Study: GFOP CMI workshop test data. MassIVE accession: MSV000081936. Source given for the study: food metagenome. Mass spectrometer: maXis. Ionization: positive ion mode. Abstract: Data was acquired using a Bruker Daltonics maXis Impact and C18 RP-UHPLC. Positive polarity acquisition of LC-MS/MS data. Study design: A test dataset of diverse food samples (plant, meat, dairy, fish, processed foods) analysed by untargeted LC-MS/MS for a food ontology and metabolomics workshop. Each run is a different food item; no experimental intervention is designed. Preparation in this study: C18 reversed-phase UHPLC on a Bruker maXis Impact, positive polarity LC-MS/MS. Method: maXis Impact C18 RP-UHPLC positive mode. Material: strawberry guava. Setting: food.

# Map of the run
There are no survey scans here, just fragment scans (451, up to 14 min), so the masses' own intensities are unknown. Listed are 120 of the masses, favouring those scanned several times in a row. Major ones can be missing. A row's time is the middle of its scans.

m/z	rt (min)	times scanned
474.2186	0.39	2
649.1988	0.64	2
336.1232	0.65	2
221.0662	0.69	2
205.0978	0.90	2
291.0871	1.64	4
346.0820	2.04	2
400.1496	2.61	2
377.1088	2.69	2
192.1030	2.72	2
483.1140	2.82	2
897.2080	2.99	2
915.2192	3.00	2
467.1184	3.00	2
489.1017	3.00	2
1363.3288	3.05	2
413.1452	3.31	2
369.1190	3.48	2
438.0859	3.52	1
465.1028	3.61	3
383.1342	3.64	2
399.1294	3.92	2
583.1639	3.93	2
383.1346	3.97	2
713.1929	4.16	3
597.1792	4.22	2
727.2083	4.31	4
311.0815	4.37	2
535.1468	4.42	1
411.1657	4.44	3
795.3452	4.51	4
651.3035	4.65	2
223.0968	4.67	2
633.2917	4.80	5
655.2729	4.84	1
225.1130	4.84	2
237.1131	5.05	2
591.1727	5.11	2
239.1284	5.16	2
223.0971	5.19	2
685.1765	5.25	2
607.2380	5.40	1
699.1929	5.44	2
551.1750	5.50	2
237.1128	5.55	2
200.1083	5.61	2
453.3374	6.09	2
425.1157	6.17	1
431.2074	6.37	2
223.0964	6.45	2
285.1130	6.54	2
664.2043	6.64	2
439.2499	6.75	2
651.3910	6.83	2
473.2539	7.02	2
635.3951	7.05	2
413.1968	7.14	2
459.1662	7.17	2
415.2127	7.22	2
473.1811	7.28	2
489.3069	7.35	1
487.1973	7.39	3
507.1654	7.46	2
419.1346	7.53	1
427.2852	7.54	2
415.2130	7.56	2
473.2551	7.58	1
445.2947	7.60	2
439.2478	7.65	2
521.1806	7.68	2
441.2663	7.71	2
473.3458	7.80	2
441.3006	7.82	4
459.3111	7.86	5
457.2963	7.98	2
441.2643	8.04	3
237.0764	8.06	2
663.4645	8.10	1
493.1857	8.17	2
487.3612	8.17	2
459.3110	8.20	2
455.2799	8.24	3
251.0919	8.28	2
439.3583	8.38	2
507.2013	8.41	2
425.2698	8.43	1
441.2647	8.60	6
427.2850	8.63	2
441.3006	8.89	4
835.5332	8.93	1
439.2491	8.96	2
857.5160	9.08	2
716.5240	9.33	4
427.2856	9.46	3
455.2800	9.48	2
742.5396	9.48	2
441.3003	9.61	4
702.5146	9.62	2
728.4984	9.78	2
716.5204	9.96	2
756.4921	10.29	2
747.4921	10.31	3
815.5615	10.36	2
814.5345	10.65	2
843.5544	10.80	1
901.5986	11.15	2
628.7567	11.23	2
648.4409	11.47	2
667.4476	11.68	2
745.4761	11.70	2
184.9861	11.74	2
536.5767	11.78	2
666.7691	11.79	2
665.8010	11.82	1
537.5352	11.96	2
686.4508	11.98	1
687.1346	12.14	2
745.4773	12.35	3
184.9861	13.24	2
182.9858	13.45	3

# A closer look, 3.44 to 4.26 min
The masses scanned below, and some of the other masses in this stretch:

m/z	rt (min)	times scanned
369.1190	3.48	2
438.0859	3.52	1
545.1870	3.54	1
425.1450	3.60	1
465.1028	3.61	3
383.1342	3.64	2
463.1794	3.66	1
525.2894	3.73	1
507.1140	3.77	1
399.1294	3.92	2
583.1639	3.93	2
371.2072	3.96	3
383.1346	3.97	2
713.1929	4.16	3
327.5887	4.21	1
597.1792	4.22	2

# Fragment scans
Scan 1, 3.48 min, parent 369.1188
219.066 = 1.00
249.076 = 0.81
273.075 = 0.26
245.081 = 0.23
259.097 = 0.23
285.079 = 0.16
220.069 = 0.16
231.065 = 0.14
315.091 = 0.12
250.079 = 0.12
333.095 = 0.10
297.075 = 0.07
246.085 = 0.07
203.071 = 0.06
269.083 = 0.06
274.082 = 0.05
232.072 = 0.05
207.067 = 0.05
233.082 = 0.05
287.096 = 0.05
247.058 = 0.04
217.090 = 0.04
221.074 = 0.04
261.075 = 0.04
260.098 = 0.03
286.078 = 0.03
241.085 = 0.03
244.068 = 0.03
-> Likely formula C17H20O9 ([M+H]+, ion C17H21O9+).
Peak assignments: 203.071 C12H11O3+ (C5H10O6 lost) | 207.067 C11H11O4+ (C6H10O5 lost) | 219.066 C12H11O4+ (C5H10O5 lost) | 231.065 C13H11O4+ (C4H10O5 lost) | 233.082 C13H13O4+ (C4H8O5 lost) | 245.081 C14H13O4+ (C3H8O5 lost) | 249.076 C13H13O5+ (C4H8O4 lost) | 259.097 C15H15O4+ (C2H6O5 lost) | 273.075 C15H13O5+ | 297.075 C17H13O5+

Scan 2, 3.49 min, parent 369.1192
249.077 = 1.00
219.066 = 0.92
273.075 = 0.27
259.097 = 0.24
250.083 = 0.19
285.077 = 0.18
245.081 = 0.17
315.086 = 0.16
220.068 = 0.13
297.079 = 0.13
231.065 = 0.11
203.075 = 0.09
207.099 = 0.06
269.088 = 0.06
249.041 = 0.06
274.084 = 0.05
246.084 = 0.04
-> Likely formula C17H20O9 ([M+H]+, ion C17H21O9+).
Peak assignments: 219.066 C12H11O4+ (C5H10O5 lost) | 231.065 C13H11O4+ (C4H10O5 lost) | 245.081 C14H13O4+ (C3H8O5 lost) | 259.097 C15H15O4+ (C2H6O5 lost) | 269.088 C9H17O9+ (C8H4 lost) | 285.077 C16H13O5+ | 315.086 C17H15O6+ (3 H2O lost)

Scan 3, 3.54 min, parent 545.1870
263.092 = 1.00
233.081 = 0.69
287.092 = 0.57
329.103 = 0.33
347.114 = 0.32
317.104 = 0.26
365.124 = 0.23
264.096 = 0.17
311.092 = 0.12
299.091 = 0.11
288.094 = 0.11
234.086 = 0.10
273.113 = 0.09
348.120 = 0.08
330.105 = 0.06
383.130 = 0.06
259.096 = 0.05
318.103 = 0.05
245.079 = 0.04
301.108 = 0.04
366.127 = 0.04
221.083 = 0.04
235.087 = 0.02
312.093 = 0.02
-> Likely formula C24H32O14 ([M+H]+, ion C24H33O14+).
Peak assignments: 233.081 C13H13O4+ | 259.096 C15H15O4+ | 263.092 C14H15O5+ | 273.113 C16H17O4+ | 287.092 C16H15O5+ | 299.091 C17H15O5+ | 301.108 C17H17O5+ | 317.104 C17H17O6+ | 347.114 C18H19O7+ (C6H14O7 lost) | 365.124 C18H21O8+ (C6H12O6 lost)

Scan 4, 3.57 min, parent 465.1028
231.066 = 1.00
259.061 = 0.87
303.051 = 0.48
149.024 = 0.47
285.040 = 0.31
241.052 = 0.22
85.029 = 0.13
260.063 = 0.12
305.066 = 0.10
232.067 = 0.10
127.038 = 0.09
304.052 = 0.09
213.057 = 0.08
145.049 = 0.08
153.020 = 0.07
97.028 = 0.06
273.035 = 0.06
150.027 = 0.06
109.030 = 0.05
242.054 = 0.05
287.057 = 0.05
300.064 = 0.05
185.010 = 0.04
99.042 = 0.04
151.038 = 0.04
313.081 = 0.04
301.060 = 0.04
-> Tentative composition C21H21O12+.
Peak assignments: 85.029 C4H5O2+ | 97.028 C5H5O2+ | 127.038 C6H7O3+ | 149.024 C8H5O3+ | 231.066 C13H11O4+ | 259.061 C14H11O5+ | 285.040 C15H9O6+ (C6H12O6 lost) | 303.051 C15H11O7+ (C6H10O5 lost) | 305.066 C15H13O7+ (C6H8O5 lost)

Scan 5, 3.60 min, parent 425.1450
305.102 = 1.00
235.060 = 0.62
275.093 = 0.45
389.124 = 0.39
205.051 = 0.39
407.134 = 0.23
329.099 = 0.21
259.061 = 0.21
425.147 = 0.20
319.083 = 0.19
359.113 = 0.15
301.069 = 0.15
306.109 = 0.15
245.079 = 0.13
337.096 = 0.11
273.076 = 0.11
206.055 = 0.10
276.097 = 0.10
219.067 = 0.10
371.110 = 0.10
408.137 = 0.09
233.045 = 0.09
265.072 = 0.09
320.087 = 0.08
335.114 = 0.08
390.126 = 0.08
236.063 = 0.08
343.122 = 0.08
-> Likely formula C20H24O10 ([M+H]+, ion C20H25O10+).
Peak assignments: 205.051 C11H9O4+ | 219.067 C12H11O4+ | 233.045 C12H9O5+ (C8H16O5 lost) | 235.060 C12H11O5+ (C8H14O5 lost) | 259.061 C14H11O5+ (C6H14O5 lost) | 265.072 C13H13O6+ (C7H12O4 lost) | 273.076 C15H13O5+ (C5H12O5 lost) | 275.093 C15H15O5+ (C5H10O5 lost) | 305.102 C16H17O6+ (C4H8O4 lost) | 319.083 C16H15O7+ (C4H10O3 lost) | 335.114 C17H19O7+ (C3H6O3 lost) | 359.113 C19H19O7+ | 389.124 C20H21O8+ (2 H2O lost) | 407.134 C20H23O9+ (H2O lost) | 425.147 C20H25O10+ precursor

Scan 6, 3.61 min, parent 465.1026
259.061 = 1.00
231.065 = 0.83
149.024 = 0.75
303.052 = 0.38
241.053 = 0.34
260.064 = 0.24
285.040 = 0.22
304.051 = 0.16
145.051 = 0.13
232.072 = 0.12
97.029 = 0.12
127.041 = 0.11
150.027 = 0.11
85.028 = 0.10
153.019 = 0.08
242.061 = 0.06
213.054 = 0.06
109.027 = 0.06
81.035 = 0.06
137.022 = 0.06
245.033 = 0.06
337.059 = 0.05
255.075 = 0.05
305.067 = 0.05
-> Tentative composition C21H21O12+.
Peak assignments: 85.028 C4H5O2+ | 97.029 C5H5O2+ | 145.051 C6H9O4+ | 149.024 C8H5O3+ | 153.019 C7H5O4+ | 213.054 C13H9O3+ | 231.065 C13H11O4+ | 259.061 C14H11O5+ | 285.040 C15H9O6+ (C6H12O6 lost) | 303.052 C15H11O7+ (C6H10O5 lost) | 305.067 C15H13O7+ (C6H8O5 lost)

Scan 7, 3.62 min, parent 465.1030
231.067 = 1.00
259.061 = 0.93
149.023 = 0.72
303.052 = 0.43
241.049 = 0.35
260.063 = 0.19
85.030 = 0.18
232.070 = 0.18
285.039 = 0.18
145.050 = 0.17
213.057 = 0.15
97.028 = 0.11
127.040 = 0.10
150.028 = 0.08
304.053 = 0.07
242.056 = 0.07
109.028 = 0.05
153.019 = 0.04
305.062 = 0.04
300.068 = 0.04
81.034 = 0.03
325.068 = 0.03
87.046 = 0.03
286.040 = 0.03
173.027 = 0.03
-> Tentative composition C21H21O12+.
Peak assignments: 109.028 C6H5O2+ | 127.040 C6H7O3+ | 145.050 C6H9O4+ | 149.023 C8H5O3+ | 231.067 C13H11O4+ | 241.049 C14H9O4+ | 259.061 C14H11O5+ | 285.039 C15H9O6+ (C6H12O6 lost)

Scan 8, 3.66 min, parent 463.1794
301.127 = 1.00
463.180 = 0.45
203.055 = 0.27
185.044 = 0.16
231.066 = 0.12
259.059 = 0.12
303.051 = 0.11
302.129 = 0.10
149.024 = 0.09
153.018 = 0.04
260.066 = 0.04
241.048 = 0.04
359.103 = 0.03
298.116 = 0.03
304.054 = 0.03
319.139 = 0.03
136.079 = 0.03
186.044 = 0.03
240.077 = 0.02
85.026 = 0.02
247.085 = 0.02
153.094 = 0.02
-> Likely formula C18H32O12 ([M+Na]+, ion C18H32NaO12+).
Peak assignments: 149.024 C8H5O3+ | 153.018 C7H5O4+ | 231.066 C13H11O4+ | 301.127 C12H22NaO7+ (C6H10O5 lost) | 463.180 C18H32NaO12+ precursor

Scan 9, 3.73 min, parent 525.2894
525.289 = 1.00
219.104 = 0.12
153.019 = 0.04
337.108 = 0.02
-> The ion is C22H46NaO12+. Another ion of the same compound would help confirm this.

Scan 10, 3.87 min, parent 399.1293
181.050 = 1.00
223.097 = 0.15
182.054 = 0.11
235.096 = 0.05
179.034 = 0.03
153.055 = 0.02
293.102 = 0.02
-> Tentative composition C18H23O10+.
Peak assignments: 181.050 C9H9O4+ | 223.097 C12H15O4+ (C6H8O6 lost) | 235.096 C13H15O4+ (C5H8O6 lost)

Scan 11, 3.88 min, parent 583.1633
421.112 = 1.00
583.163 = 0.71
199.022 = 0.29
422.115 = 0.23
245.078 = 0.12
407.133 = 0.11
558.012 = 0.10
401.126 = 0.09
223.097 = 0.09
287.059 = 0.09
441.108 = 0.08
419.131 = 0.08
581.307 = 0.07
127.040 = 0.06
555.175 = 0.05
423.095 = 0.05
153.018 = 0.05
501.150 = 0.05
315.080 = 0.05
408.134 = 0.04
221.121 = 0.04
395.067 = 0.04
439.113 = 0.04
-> Likely formula C24H32O15 ([M+Na]+, ion C24H32NaO15+).
Peak assignments: 127.040 C6H7O3+ | 153.018 C7H5O4+ | 199.022 C6H8NaO6+ | 223.097 C12H15O4+ | 245.078 C12H14NaO4+ | 401.126 C12H26NaO13+ (C12H6O2 lost) | 407.133 C18H24NaO9+ (C6H8O6 lost) | 419.131 C19H24NaO9+ (C5H8O6 lost) | 421.112 C18H22NaO10+ (C6H10O5 lost) | 583.163 C24H32NaO15+ precursor

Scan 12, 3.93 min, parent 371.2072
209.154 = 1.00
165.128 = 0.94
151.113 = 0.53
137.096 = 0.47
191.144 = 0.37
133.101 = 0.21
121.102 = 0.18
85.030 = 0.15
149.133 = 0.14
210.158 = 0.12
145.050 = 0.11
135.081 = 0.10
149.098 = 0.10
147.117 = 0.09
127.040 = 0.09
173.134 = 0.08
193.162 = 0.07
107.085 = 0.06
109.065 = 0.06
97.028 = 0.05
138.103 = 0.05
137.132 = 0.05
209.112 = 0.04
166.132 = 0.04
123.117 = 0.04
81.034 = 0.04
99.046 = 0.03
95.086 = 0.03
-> Likely formula C19H30O7 ([M+H]+, ion C19H31O7+).
Peak assignments: 97.028 C5H5O2+ | 107.085 C8H11+ | 109.065 C7H9O+ | 121.102 C9H13+ | 127.040 C6H7O3+ | 133.101 C10H13+ | 135.081 C9H11O+ | 137.096 C9H13O+ | 137.132 C10H17+ | 145.050 C6H9O4+ | 147.117 C11H15+ | 149.133 C11H17+ | 165.128 C11H17O+ | 191.144 C13H19O+ (C6H12O6 lost) | 209.154 C13H21O2+ (C6H10O5 lost)

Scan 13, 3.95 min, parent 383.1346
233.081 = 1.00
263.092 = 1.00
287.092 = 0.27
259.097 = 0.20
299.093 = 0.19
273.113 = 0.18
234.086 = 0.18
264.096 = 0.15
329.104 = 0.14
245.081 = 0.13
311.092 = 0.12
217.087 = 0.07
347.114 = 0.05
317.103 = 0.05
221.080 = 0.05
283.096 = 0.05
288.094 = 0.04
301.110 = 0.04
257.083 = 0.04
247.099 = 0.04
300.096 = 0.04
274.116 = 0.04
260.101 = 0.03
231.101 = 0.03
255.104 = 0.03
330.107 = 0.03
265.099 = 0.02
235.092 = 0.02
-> Likely formula C18H22O9 ([M+H]+, ion C18H23O9+). Class: Organooxygen compounds.
Possible structures for C18H22O9 [M+H]+ (probability): CC(C)c1cc(=O)c2c(O)cc(O)c(C3OC(CO)C(O)C(O)C3O)c2o1, p=0.10 | CC(C)c1cc(=O)c2c(O)c(C3OC(CO)C(O)C(O)C3O)c(O)cc2o1, p=0.04 | not listed, p=0.86
Peak assignments: 217.087 C13H13O3+ (C5H10O6 lost) | 221.080 C12H13O4+ (C6H10O5 lost) | 233.081 C13H13O4+ (C5H10O5 lost) | 245.081 C14H13O4+ (C4H10O5 lost) | 259.097 C15H15O4+ (C3H8O5 lost) | 263.092 C14H15O5+ (C4H8O4 lost) | 273.113 C16H17O4+ (C2H6O5 lost) | 283.096 C17H15O4+ | 287.092 C16H15O5+ | 299.093 C17H15O5+ | 311.092 C18H15O5+ | 317.103 C17H17O6+ | 329.104 C18H17O6+ (3 H2O lost) | 347.114 C18H19O7+ (2 H2O lost)

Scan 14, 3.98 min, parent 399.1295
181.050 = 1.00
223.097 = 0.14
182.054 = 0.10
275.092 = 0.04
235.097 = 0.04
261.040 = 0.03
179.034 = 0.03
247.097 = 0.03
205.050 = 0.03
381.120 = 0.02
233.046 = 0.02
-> Tentative composition C18H23O10+.
Peak assignments: 181.050 C9H9O4+ | 223.097 C12H15O4+ (C6H8O6 lost) | 275.092 C15H15O5+ (C3H8O5 lost)

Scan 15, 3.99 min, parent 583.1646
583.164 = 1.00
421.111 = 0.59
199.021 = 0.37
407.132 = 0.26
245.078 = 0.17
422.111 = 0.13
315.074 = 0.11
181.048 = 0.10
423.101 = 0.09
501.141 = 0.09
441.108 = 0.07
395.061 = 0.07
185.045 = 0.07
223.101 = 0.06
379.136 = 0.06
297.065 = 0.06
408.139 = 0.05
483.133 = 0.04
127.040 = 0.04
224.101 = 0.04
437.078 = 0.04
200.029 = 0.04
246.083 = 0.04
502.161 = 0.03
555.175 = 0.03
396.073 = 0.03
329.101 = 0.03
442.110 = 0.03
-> Likely formula C24H32O15 ([M+Na]+, ion C24H32NaO15+).
Peak assignments: 181.048 C7H10NaO4+ | 185.045 C8H9O5+ | 199.021 C6H8NaO6+ | 245.078 C12H14NaO4+ | 329.101 C16H18NaO6+ | 379.136 C17H24NaO8+ | 407.132 C18H24NaO9+ (C6H8O6 lost) | 421.111 C18H22NaO10+ (C6H10O5 lost) | 483.133 C16H28NaO15+ (C8H4 lost) | 583.164 C24H32NaO15+ precursor

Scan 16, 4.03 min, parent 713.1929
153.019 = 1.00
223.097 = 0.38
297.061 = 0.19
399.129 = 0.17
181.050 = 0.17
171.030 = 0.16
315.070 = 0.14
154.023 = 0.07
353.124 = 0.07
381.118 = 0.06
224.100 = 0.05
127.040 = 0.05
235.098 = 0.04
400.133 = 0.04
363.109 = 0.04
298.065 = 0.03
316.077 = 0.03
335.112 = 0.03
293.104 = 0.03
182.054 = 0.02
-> Tentative composition C31H37O19+.
Peak assignments: 127.040 C6H7O3+ | 153.019 C7H5O4+ | 171.030 C7H7O5+ | 181.050 C9H9O4+ | 223.097 C12H15O4+ | 235.098 C13H15O4+ | 297.061 C13H13O8+ | 315.070 C13H15O9+ | 353.124 C17H21O8+ | 381.118 C18H21O9+ | 399.129 C18H23O10+

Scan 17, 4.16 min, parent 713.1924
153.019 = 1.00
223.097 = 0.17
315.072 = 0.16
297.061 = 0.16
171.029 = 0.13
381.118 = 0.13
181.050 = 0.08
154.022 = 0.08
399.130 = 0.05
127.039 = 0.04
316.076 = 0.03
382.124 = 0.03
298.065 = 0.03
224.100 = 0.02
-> Tentative composition C31H37O19+.
Peak assignments: 153.019 C7H5O4+ | 171.029 C7H7O5+ | 181.050 C9H9O4+ | 223.097 C12H15O4+ | 297.061 C13H13O8+ | 315.072 C13H15O9+ | 381.118 C18H21O9+ | 399.130 C18H23O10+

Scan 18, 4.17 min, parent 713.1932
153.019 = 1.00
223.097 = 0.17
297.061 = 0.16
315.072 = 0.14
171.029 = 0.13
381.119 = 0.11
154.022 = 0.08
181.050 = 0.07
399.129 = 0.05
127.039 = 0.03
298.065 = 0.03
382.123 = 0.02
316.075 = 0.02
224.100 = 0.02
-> Tentative composition C31H37O19+.
Peak assignments: 153.019 C7H5O4+ | 171.029 C7H7O5+ | 181.050 C9H9O4+ | 223.097 C12H15O4+ | 297.061 C13H13O8+ | 315.072 C13H15O9+ | 381.119 C18H21O9+ | 399.129 C18H23O10+

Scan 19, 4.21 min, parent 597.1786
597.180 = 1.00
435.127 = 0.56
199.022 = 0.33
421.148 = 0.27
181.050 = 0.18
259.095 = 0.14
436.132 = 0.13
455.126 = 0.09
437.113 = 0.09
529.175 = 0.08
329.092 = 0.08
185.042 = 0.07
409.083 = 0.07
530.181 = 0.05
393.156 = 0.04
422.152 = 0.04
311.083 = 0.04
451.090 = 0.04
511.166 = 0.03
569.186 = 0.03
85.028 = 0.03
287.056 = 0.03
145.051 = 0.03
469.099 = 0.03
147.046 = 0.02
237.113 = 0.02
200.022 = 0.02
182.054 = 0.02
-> Likely formula C25H34O15 ([M+Na]+, ion C25H34NaO15+).
Peak assignments: 85.028 C4H5O2+ | 145.051 C6H9O4+ | 181.050 C9H9O4+ | 185.042 C6H10NaO5+ | 199.022 C6H8NaO6+ | 237.113 C13H17O4+ | 259.095 C13H16NaO4+ | 287.056 C15H11O6+ | 393.156 C20H25O8+ | 421.148 C19H26NaO9+ (C6H8O6 lost) | 435.127 C19H24NaO10+ (C6H10O5 lost) | 469.099 C20H21O13+ | 569.186 C24H34NaO14+ (CO lost) | 597.180 C25H34NaO15+ precursor

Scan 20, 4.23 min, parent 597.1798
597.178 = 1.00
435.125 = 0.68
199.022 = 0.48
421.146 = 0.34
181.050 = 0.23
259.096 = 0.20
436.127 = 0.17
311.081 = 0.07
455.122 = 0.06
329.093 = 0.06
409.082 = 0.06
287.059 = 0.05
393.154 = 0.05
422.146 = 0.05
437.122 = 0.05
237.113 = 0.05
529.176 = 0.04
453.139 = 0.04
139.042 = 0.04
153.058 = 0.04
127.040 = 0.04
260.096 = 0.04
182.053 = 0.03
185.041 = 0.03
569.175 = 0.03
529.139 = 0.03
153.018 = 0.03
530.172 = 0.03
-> Likely formula C25H34O15 ([M+Na]+, ion C25H34NaO15+).

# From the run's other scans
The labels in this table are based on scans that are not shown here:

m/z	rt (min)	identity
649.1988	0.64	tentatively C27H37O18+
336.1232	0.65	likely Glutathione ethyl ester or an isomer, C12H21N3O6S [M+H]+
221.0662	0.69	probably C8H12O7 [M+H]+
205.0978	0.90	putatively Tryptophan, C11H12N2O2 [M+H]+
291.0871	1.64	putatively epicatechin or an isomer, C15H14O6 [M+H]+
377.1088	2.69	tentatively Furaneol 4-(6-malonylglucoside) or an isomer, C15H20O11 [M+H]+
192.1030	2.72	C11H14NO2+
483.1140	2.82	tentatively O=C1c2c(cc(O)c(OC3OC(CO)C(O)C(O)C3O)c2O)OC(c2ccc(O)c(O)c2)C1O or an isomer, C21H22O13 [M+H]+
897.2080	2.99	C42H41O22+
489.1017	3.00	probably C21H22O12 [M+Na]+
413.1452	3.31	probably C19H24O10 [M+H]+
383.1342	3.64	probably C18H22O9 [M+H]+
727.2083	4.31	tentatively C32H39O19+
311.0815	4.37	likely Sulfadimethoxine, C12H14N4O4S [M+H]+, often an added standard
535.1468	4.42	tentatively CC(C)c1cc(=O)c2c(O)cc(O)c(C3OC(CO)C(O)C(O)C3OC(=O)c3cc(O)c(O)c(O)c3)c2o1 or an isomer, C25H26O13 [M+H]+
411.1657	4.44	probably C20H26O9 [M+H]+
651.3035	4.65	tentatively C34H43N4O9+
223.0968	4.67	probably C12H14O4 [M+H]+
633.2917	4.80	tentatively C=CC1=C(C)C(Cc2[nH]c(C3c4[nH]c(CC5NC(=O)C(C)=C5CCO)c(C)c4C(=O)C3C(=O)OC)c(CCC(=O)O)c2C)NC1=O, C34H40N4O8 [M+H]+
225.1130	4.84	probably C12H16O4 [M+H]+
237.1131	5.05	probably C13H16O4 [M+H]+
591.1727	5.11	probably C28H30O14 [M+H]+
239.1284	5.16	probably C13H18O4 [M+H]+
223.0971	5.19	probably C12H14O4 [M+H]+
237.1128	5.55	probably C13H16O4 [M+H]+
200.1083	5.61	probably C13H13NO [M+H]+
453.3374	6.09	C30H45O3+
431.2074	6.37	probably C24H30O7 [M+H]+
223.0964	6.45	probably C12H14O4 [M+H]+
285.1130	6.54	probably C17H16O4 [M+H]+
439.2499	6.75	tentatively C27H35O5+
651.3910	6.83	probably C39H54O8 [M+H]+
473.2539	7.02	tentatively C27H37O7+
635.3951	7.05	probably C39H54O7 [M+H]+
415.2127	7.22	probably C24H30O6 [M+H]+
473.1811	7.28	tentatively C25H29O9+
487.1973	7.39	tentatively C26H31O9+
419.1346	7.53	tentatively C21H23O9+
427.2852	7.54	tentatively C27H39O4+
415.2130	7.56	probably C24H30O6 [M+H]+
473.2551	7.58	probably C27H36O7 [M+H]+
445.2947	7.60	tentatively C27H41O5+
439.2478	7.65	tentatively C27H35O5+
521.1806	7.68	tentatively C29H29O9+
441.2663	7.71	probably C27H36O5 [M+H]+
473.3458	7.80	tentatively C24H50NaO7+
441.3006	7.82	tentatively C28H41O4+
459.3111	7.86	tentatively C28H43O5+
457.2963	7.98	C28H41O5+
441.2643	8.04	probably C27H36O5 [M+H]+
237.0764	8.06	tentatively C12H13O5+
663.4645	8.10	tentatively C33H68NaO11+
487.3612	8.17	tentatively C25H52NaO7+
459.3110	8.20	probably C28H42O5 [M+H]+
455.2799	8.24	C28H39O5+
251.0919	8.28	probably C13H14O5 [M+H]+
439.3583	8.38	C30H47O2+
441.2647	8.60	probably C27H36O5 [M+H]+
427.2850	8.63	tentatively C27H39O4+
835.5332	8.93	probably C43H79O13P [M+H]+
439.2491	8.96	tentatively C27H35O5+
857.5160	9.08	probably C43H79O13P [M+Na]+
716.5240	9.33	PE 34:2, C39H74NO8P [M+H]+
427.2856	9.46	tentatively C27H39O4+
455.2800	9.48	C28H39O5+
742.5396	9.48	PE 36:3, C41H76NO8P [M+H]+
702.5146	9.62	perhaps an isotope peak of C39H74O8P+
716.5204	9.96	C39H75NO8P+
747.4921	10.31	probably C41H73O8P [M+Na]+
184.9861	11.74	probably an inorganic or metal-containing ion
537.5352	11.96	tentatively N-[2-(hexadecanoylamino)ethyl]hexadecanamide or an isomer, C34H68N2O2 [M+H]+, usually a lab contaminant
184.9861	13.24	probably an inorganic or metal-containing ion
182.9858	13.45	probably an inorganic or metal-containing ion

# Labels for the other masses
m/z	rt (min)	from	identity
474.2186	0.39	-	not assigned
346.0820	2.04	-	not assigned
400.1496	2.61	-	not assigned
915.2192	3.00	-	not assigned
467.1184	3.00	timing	probably [M+H]+ of the molecule that gives 489.1017 (C21H22O12)
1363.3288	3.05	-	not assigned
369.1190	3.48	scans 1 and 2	probably C17H20O9 [M+H]+
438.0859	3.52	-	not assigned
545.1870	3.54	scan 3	probably C24H32O14 [M+H]+
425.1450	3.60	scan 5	probably C20H24O10 [M+H]+
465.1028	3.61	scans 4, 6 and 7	tentatively C21H21O12+
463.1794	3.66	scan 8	probably C18H32O12 [M+Na]+
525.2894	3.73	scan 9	probably C22H46NaO12+
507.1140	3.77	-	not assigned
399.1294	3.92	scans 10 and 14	tentatively C18H23O10+
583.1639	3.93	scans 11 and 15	probably C24H32O15 [M+Na]+
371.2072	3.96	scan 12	probably C19H30O7 [M+H]+
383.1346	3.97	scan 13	probably C18H22O9 [M+H]+
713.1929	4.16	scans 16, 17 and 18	tentatively C31H37O19+
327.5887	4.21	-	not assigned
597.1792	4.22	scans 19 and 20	probably C25H34O15 [M+Na]+
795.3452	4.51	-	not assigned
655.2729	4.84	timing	probably [M+Na]+ of the molecule that gives 633.2917 (C34H40N4O8)
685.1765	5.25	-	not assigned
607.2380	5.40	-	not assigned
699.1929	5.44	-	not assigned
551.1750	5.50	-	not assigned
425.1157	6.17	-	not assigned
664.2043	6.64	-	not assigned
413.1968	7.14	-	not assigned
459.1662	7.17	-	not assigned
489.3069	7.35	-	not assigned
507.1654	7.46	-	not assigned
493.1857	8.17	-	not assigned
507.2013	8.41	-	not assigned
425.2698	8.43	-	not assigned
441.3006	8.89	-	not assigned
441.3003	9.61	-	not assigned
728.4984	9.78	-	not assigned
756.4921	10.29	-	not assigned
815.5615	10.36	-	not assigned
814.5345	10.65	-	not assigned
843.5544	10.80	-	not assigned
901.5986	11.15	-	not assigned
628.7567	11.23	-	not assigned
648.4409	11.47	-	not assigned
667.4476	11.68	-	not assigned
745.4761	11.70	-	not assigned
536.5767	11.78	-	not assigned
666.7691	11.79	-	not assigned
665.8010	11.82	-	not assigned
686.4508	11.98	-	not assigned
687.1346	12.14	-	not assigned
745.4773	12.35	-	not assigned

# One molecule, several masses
- At 3.00 min, 2 masses probably come from one molecule, C21H22O12: 489.1017 [M+Na]+ and 467.1184 [M+H]+.
- At 4.80 min, 2 masses probably come from one molecule, tentatively C=CC1=C(C)C(Cc2[nH]c(C3c4[nH]c(CC5NC(=O)C(C)=C5CCO)c(C)c4C(=O)C3C(=O)OC)c(CCC(=O)O)c2C)NC1=O (C34H40N4O8): 633.2917 [M+H]+ and 655.2729 [M+Na]+.